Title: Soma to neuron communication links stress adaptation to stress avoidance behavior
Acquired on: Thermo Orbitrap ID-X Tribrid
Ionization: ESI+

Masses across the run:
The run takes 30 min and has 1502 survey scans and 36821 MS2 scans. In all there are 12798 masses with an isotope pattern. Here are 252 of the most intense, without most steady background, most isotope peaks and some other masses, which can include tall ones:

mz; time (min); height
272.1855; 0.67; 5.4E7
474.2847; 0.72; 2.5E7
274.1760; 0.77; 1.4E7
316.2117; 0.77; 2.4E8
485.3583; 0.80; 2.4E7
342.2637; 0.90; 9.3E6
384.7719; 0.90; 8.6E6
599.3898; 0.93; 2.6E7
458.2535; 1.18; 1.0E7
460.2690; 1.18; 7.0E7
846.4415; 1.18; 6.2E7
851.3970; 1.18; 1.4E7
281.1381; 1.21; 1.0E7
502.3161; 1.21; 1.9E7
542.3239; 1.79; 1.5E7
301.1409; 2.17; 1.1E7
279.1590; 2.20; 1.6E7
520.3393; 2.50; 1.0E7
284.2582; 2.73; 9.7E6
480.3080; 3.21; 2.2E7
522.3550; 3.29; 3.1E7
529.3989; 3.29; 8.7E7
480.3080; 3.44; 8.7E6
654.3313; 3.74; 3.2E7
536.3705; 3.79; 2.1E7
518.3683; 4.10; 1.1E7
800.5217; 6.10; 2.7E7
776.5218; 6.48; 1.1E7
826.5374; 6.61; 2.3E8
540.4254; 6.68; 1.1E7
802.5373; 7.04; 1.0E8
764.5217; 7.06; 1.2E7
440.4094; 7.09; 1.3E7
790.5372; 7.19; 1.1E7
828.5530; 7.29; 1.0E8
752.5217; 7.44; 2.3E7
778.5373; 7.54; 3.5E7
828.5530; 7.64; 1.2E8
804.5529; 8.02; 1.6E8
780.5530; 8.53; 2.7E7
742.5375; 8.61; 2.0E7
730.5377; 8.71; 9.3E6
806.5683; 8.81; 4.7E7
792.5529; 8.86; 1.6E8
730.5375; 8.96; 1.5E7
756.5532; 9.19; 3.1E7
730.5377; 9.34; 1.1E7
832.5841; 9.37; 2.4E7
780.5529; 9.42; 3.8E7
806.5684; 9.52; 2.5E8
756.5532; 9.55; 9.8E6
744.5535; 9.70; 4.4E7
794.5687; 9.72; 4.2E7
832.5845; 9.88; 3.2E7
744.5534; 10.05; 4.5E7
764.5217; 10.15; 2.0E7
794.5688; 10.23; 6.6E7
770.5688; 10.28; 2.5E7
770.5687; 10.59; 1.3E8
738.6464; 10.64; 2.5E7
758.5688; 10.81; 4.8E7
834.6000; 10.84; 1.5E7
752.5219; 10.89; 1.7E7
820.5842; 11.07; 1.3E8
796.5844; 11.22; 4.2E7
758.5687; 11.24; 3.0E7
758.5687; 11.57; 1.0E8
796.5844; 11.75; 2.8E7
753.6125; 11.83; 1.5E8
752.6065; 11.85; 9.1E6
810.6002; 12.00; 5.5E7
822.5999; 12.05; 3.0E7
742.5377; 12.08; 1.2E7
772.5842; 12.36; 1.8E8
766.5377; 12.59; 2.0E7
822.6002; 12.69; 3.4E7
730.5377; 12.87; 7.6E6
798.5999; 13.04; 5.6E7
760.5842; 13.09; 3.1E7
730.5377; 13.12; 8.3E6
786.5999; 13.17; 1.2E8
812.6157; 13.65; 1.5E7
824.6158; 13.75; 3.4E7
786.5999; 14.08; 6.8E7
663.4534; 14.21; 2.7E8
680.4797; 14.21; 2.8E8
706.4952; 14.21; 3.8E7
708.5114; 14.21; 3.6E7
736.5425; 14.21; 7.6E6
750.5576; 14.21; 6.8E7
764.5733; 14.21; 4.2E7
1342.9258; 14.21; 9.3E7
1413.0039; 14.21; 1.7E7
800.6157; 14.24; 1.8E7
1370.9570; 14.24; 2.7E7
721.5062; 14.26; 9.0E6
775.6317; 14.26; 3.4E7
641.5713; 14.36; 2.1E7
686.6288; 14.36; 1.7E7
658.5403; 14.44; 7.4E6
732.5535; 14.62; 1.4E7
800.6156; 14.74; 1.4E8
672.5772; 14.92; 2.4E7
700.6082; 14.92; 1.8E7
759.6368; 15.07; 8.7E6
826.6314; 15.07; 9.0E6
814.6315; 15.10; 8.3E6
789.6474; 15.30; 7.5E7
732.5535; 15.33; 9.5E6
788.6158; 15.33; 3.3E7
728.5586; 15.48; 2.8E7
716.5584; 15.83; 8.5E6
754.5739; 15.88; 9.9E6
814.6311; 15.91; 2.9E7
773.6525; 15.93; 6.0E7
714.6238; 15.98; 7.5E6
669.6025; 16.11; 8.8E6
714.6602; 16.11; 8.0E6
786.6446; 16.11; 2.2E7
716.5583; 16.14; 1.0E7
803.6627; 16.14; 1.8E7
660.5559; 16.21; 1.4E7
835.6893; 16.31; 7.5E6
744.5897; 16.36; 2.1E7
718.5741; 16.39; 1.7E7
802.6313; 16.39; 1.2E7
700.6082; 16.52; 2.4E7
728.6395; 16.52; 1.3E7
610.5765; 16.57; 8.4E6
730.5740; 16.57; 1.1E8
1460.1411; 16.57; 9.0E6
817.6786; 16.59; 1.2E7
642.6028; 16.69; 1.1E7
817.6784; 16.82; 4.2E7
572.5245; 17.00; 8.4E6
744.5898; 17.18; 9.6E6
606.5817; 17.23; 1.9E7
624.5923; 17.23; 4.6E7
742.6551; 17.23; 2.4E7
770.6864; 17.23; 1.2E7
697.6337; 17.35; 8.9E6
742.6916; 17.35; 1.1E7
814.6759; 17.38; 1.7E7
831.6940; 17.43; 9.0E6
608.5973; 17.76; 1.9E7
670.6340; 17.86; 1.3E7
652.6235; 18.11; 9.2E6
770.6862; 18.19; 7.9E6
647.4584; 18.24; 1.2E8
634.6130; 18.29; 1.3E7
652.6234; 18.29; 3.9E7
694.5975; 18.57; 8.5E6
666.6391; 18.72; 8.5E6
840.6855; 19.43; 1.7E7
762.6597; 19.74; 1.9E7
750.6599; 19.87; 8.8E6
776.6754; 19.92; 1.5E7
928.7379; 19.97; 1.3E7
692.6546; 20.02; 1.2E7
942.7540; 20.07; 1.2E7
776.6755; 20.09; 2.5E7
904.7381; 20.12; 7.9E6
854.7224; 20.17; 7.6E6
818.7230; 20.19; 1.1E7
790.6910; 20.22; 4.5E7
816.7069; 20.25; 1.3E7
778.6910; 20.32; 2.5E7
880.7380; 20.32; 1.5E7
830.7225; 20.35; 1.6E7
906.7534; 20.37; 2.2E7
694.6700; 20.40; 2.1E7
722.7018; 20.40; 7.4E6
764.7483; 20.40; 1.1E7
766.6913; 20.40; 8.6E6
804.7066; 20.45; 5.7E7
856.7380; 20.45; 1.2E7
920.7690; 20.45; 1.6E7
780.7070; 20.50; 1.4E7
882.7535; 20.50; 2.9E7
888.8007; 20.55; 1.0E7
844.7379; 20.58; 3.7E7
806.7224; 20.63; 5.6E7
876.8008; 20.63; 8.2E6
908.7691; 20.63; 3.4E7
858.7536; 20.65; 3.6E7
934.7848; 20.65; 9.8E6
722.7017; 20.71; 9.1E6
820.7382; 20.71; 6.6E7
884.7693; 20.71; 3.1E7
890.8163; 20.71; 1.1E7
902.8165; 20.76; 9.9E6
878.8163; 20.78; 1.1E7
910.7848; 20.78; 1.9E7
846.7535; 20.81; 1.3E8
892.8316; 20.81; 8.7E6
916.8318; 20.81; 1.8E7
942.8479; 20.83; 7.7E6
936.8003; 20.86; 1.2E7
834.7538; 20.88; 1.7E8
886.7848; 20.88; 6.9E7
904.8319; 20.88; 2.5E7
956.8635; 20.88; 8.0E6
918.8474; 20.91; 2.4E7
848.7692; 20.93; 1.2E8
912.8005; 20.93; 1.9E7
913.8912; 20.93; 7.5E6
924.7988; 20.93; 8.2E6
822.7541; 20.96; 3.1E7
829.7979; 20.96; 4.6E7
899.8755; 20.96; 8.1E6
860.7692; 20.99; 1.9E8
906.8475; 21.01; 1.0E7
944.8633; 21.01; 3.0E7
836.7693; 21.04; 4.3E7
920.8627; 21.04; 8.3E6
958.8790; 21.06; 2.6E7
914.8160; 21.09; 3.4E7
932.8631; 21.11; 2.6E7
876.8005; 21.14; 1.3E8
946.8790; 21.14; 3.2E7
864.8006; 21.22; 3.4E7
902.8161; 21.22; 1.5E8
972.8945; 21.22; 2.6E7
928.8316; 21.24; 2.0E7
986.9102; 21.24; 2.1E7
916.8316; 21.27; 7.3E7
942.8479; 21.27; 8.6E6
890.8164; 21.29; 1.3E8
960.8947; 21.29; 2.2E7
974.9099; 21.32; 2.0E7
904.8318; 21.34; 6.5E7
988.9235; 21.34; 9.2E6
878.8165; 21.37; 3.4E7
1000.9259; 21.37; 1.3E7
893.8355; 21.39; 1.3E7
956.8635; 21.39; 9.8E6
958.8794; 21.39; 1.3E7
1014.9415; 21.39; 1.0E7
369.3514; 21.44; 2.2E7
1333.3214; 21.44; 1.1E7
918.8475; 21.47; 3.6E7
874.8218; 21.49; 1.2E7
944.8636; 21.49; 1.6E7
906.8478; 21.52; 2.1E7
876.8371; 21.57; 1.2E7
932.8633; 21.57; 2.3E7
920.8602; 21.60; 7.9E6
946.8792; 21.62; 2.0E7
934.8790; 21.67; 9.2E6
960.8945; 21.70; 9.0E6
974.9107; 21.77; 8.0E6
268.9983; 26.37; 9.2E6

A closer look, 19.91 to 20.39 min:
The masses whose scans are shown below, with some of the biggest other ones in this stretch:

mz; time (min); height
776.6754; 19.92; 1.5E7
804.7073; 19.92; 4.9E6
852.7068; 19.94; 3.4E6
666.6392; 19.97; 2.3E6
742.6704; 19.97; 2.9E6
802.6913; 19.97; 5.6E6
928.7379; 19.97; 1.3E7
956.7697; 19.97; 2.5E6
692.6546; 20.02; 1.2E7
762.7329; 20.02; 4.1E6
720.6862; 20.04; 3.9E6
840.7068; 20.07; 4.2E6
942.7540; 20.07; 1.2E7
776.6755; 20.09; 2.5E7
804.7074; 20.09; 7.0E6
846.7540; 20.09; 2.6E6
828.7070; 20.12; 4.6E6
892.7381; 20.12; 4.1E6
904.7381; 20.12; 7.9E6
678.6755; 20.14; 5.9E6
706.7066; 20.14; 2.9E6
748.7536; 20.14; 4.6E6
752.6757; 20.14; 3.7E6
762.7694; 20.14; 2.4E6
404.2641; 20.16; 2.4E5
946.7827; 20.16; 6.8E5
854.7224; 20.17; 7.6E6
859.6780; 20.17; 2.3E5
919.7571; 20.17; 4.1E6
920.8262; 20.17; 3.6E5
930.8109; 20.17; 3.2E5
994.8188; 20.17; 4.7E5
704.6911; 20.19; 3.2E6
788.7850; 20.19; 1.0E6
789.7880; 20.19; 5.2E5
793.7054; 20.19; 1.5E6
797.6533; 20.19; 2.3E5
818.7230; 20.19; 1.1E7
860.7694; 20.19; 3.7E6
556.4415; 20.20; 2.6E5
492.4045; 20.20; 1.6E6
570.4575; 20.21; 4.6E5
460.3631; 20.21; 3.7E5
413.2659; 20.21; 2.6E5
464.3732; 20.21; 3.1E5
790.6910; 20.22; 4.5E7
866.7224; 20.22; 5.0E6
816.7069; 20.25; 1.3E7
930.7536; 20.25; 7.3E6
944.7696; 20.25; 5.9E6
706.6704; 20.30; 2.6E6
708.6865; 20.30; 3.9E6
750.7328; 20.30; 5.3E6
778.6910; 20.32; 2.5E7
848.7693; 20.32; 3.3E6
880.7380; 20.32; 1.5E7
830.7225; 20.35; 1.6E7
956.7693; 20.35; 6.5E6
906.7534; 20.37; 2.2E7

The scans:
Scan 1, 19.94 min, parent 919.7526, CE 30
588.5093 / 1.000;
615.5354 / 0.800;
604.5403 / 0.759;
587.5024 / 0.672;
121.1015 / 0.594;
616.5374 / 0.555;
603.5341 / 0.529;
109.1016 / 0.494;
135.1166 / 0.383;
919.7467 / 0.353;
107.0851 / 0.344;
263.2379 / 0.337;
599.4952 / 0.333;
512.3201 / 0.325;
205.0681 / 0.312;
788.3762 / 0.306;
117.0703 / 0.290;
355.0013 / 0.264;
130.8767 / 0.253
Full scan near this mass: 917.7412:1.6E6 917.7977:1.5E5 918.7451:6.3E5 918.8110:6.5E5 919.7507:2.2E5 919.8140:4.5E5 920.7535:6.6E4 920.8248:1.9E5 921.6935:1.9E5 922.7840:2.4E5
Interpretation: Tentative composition C58H99N2O6+. Another ion of the same compound would help confirm this. The spectrum may be mixed.
Fragment ions:
107.0851 C8H11+
109.1016 C8H13+
117.0703 C9H9+
121.1015 C9H13+
135.1166 C10H15+
587.5024 C38H67O4+
588.5093 C38H68O4+•
603.5341 C39H71O4+
604.5403 C39H72O4+•
615.5354 C43H69NO+•
919.7467 C58H99N2O6+ (precursor)

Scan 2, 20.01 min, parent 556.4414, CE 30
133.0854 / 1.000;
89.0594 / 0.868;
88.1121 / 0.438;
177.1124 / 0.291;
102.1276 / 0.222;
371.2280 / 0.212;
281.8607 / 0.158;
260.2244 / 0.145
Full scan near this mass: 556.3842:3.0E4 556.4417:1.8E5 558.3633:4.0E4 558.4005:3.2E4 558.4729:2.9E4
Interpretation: Ion formula C28H62NO9+; adduct and structure open.
Fragment ions:
89.0594 C4H9O2+
133.0854 C6H13O3+
177.1124 C8H17O4+

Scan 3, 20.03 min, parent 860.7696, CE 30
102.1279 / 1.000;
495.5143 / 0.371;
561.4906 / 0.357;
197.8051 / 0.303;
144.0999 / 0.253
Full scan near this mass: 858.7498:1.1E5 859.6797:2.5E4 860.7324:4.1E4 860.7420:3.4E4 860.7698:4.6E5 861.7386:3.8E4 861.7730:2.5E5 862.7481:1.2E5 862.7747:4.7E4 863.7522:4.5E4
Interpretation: Ion formula C54H102NO6+; adduct and structure open.

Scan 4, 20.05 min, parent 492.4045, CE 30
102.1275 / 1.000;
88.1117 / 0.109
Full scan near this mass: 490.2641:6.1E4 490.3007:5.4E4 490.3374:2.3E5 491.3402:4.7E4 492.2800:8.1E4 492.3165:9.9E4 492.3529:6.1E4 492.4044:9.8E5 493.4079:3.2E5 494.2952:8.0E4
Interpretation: Tentative composition C30H54NO4+.
Fragment ions:
88.1117 C5H14N+
102.1275 C6H16N+

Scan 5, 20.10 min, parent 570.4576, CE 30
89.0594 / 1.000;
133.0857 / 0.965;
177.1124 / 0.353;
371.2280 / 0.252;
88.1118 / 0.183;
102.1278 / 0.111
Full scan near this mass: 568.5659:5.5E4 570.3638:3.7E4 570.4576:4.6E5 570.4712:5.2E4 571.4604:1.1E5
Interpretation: Ion C29H64NO9+, likely [M+NH4]+ of C29H60O9; structure open.
Fragment ions:
89.0594 C4H9O2+
133.0857 C6H13O3+
177.1124 C8H17O4+
Ranked candidates for C29H60O9 [M+NH4]+:
CCCCCCCCCCCC(C)OCCOCCOCCOCCOCCOCCOCCOCCO, p=26%
CCCCCCCCCCCCCOCCOCCOCCOCCOCCOCCOCCOCCO, p=14%
CCCCCCCCCCC(CC)OCCOCCOCCOCCOCCOCCOCCOCCO (in silico), p=4%
CCCCCCC(CCCCCC)OCCOCCOCCOCCOCCOCCOCCOCCO (in silico), p=3%
not listed, p=53%

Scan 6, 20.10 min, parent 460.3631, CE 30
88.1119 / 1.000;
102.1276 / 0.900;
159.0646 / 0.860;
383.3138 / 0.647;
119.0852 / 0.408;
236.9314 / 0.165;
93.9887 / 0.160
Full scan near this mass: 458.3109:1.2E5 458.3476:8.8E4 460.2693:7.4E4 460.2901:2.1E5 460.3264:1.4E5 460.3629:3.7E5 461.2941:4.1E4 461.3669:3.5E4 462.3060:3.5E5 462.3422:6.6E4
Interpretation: Ion formula C25H50NO6+; adduct and structure open.
Fragment ions:
119.0852 C9H11+
159.0646 C7H11O4+
383.3138 C23H43O4+

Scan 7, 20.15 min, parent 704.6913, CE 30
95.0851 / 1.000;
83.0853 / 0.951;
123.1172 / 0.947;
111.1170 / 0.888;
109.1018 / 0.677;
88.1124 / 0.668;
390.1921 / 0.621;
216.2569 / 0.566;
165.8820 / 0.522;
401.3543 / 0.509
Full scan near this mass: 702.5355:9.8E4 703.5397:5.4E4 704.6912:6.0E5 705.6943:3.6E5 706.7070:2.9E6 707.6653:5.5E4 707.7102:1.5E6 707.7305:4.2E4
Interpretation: Likely the lipid Cer 46:2;O2 (C46H89NO3, [M+H]+). This scan alone may not settle the call.
Fragment ions:
83.0853 C6H11+
88.1124 C5H14N+
95.0851 C7H11+
109.1018 C8H13+
111.1170 C8H15+
123.1172 C9H15+

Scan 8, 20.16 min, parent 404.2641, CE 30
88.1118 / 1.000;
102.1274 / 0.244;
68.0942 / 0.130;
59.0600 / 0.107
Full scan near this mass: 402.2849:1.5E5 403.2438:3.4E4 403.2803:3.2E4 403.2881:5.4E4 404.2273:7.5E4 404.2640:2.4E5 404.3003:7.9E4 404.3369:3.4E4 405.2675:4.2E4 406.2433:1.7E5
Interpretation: Tentative composition C20H38NO7+. This scan alone may not settle the call.
Fragment ions:
88.1118 C5H14N+
102.1274 C6H16N+

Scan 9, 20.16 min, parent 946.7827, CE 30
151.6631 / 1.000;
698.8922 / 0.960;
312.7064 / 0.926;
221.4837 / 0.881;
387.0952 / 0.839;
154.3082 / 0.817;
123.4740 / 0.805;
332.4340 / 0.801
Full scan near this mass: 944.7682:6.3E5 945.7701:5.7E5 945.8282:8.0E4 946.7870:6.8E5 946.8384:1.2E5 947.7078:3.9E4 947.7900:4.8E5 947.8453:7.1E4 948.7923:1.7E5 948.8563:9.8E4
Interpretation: Tentative composition C59H105NNaO6+. Another ion of the same compound would help confirm this. Much of the strong signal is not assigned to this ion.

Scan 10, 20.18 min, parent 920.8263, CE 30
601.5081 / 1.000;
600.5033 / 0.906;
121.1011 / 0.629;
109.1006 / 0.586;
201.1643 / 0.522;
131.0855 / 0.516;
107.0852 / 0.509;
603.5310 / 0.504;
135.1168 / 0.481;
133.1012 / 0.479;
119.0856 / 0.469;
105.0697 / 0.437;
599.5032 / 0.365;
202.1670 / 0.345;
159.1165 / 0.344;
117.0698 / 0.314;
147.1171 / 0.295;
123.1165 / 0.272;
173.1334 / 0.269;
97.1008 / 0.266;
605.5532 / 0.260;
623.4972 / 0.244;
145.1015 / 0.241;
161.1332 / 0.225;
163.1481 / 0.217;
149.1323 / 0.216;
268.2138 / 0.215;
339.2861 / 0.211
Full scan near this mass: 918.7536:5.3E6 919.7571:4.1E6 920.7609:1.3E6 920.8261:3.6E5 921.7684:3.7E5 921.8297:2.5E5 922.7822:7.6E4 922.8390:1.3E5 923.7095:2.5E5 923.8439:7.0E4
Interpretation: Low-mass fragments fit 163.1481 C12H19+, 159.1165 C12H15+, 149.1323 C11H17+, 135.1168 C10H15+, 133.1012 C10H13+, 131.0855 C10H11+, 123.1165 C9H15+, 121.1011 C9H13+, 119.0856 C9H11+, 117.0698 C9H9+, 109.1006 C8H13+, 107.0852 C8H11+, 105.0697 C8H9+, 97.1008 C7H13+. The spectrum may be mixed.

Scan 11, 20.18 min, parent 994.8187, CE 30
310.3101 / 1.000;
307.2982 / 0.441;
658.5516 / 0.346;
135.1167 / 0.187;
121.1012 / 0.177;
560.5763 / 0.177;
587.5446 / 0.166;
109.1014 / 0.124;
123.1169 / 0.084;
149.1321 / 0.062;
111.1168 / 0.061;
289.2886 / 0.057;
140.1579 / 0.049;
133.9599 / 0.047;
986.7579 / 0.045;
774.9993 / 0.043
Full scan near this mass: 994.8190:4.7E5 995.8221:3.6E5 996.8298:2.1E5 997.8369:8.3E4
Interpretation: Ion C59H113NO8P+, likely [M+H]+ of C59H112NO8P; structure open.
Fragment ions:
109.1014 C8H13+
111.1168 C8H15+
121.1012 C9H13+
123.1169 C9H15+
135.1167 C10H15+
149.1321 C11H17+
289.2886 C21H37+
307.2982 C21H39O+
310.3101 C20H40NO+
560.5763 C38H74NO+
658.5516 C38H77NO5P+

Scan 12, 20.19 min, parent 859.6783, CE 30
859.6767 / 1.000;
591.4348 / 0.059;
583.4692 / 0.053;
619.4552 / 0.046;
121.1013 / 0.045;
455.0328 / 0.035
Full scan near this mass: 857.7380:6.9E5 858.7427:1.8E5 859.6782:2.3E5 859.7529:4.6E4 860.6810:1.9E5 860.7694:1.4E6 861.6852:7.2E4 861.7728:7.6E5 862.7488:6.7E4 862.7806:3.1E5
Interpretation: Tentative composition C54H92NaO6+. This scan alone may not settle the call.

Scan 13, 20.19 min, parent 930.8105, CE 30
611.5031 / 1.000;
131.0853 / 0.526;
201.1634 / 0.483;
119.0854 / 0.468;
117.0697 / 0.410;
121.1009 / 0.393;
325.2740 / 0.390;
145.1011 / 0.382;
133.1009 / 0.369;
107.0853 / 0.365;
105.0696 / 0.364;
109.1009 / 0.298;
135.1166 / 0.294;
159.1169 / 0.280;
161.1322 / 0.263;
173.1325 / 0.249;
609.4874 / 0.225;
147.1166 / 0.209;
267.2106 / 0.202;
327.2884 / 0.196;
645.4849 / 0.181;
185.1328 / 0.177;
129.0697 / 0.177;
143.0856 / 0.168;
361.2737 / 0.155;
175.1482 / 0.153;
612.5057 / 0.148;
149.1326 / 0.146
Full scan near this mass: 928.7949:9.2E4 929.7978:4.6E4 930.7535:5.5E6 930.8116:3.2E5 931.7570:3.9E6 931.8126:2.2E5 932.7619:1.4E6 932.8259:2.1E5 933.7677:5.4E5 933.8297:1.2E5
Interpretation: Low-mass fragments fit 173.1325 C13H17+, 161.1322 C12H17+, 159.1169 C12H15+, 149.1326 C11H17+, 147.1166 C11H15+, 145.1011 C11H13+, 143.0856 C11H11+, 135.1166 C10H15+, 133.1009 C10H13+, 131.0853 C10H11+, 129.0697 C10H9+, 121.1009 C9H13+, 119.0854 C9H11+, 117.0697 C9H9+, 109.1009 C8H13+, 107.0853 C8H11+, 105.0696 C8H9+. The spectrum may be mixed.

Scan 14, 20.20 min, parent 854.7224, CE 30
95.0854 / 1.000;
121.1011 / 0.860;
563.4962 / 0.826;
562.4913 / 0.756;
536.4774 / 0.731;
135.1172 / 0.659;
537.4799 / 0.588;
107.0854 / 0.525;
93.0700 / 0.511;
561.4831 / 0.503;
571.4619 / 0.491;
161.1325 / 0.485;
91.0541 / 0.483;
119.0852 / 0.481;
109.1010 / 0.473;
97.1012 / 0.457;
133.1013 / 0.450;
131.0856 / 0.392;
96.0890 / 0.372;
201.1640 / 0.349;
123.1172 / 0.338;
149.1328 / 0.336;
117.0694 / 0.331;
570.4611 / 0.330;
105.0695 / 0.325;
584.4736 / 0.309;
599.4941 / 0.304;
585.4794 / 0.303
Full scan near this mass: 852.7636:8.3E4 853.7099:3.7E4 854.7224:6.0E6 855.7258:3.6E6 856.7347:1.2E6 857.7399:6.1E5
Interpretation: Tentative composition C54H96NO6+.
Fragment ions:
91.0541 C7H7+
93.0700 C7H9+
95.0854 C7H11+
97.1012 C7H13+
105.0695 C8H9+
107.0854 C8H11+
109.1010 C8H13+
117.0694 C9H9+
119.0852 C9H11+
121.1011 C9H13+
123.1172 C9H15+
131.0856 C10H11+
133.1013 C10H13+
135.1172 C10H15+
149.1328 C11H17+
161.1325 C12H17+
201.1640 C15H21+

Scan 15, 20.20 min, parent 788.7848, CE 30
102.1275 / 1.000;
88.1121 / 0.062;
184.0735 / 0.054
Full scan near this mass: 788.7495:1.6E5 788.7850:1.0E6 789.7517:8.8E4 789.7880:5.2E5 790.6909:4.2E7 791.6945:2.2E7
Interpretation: Low-mass fragments fit 102.1275 C6H16N+, 88.1121 C5H14N+.

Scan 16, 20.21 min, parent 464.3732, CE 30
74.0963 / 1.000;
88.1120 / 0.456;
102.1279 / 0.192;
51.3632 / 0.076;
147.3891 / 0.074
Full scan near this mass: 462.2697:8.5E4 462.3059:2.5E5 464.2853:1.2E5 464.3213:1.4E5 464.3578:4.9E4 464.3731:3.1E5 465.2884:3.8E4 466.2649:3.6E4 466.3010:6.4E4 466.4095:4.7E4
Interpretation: Ion formula C28H50NO4+; adduct and structure open.
Fragment ions:
74.0963 C4H12N+
88.1120 C5H14N+
102.1279 C6H16N+

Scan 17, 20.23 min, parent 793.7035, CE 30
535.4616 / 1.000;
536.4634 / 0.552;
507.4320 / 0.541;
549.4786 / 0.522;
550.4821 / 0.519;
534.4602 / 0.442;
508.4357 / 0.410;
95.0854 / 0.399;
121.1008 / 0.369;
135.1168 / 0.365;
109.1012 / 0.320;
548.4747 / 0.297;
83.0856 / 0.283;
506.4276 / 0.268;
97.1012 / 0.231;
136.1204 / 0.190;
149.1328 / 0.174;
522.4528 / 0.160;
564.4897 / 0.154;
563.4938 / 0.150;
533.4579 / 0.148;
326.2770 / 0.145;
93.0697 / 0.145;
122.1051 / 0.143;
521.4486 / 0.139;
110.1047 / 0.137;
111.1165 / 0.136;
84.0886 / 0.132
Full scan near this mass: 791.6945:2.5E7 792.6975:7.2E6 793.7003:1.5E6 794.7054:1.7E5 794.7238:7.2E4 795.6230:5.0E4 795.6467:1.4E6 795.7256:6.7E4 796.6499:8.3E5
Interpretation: Tentative composition C48H93N2O6+. Another ion of the same compound would help confirm this.
Fragment ions:
83.0856 C6H11+
93.0697 C7H9+
95.0854 C7H11+
97.1012 C7H13+
109.1012 C8H13+
111.1165 C8H15+
121.1008 C9H13+
135.1168 C10H15+
149.1328 C11H17+
508.4357 C31H58NO4+
550.4821 C34H64NO4+

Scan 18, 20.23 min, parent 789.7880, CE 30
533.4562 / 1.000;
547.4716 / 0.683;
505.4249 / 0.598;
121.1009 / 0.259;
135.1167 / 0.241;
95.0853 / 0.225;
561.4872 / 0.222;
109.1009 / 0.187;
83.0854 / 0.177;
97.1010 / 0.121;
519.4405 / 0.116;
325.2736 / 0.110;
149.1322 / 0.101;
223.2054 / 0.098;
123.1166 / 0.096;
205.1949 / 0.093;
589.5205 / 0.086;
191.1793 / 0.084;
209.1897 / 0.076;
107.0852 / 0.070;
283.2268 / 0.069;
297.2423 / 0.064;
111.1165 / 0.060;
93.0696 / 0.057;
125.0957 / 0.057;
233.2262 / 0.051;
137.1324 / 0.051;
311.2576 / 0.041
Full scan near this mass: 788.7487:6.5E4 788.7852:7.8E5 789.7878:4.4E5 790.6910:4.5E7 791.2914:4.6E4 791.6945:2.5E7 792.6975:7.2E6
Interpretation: Low-mass fragments fit 149.1322 C11H17+, 137.1324 C10H17+, 135.1167 C10H15+, 125.0957 C8H13O+, 123.1166 C9H15+, 121.1009 C9H13+, 111.1165 C8H15+, 109.1009 C8H13+, 107.0852 C8H11+, 97.1010 C7H13+, 95.0853 C7H11+, 93.0696 C7H9+, 83.0854 C6H11+.

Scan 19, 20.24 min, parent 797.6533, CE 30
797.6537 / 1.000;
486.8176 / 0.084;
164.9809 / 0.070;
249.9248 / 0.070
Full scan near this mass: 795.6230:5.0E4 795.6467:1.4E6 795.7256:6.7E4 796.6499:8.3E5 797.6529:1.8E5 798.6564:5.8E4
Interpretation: Tentative composition C49H88NaO6+. The selected precursor is its M+2 isotope peak.

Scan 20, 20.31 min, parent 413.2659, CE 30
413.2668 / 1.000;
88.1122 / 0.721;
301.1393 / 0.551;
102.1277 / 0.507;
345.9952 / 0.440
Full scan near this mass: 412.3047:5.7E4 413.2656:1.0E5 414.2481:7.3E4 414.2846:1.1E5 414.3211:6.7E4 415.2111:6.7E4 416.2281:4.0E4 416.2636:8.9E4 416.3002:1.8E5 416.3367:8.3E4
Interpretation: Tentative composition C24H38NaO4+. This scan alone may not settle the call. Much of the strong signal is not assigned to this ion.

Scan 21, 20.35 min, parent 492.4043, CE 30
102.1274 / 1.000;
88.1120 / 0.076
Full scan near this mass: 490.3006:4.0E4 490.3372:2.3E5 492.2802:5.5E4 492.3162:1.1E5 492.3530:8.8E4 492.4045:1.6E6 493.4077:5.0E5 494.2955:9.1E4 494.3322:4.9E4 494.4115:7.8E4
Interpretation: Tentative composition C30H54NO4+.
Fragment ions:
88.1120 C5H14N+
102.1274 C6H16N+

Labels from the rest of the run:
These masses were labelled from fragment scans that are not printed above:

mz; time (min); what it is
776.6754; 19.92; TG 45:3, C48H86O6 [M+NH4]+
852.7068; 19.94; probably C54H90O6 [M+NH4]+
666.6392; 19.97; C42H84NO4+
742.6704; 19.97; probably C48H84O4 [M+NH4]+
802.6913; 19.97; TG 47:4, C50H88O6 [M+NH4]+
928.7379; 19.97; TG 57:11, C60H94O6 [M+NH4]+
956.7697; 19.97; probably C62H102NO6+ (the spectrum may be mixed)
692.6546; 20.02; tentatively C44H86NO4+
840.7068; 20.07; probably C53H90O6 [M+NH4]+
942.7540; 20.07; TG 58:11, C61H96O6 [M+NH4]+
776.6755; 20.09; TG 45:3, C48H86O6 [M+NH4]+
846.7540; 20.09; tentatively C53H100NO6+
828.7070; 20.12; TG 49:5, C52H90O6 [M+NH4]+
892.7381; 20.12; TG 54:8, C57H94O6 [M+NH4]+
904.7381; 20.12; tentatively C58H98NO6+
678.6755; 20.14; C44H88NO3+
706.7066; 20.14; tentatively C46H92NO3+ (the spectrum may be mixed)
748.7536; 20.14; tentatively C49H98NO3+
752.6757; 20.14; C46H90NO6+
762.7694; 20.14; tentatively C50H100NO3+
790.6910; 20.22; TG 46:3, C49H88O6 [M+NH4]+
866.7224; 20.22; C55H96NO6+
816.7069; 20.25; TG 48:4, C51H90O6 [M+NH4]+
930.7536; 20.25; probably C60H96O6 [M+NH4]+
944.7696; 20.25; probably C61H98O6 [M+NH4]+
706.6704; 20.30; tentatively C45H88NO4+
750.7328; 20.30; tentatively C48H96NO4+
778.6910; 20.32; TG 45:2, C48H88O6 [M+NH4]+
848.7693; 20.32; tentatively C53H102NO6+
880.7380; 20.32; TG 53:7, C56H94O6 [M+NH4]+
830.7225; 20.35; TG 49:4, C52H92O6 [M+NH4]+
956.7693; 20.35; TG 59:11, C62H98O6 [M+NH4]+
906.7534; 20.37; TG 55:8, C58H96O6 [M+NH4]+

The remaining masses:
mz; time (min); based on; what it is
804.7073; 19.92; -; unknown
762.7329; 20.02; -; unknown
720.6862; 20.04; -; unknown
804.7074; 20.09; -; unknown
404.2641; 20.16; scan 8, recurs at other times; tentatively C20H38NO7+ (perhaps background, or a peak's tail)
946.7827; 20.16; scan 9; tentatively C59H105NNaO6+ (the spectrum may be mixed)
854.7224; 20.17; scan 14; tentatively C54H96NO6+
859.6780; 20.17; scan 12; tentatively C54H92NaO6+
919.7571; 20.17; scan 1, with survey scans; probably an isotope peak of 918.7535, and not the ion that its scan alone suggests
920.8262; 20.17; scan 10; unknown
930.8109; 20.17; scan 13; unknown
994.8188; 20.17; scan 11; probably C59H112NO8P [M+H]+
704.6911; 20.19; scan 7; likely Cer 46:2;O2, C46H89NO3 [M+H]+
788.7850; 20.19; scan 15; unknown
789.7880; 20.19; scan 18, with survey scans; probably an isotope peak of 788.7850
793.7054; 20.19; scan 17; tentatively C48H93N2O6+
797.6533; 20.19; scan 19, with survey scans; probably an isotope peak of 795.6467
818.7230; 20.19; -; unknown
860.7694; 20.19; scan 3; probably C54H102NO6+
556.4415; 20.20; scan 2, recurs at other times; C28H62NO9+ (perhaps background, or a peak's tail)
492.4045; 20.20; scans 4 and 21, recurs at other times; tentatively C30H54NO4+ (perhaps background, or a peak's tail)
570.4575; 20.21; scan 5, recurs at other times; probably C29H60O9 [M+NH4]+ (perhaps background, or a peak's tail)
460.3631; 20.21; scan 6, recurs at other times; C25H50NO6+ (perhaps background, or a peak's tail)
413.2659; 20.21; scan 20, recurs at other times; tentatively C24H38NaO4+ (the spectrum may be mixed) (perhaps background, or a peak's tail)
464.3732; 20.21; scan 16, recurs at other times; C28H50NO4+ (perhaps background, or a peak's tail)
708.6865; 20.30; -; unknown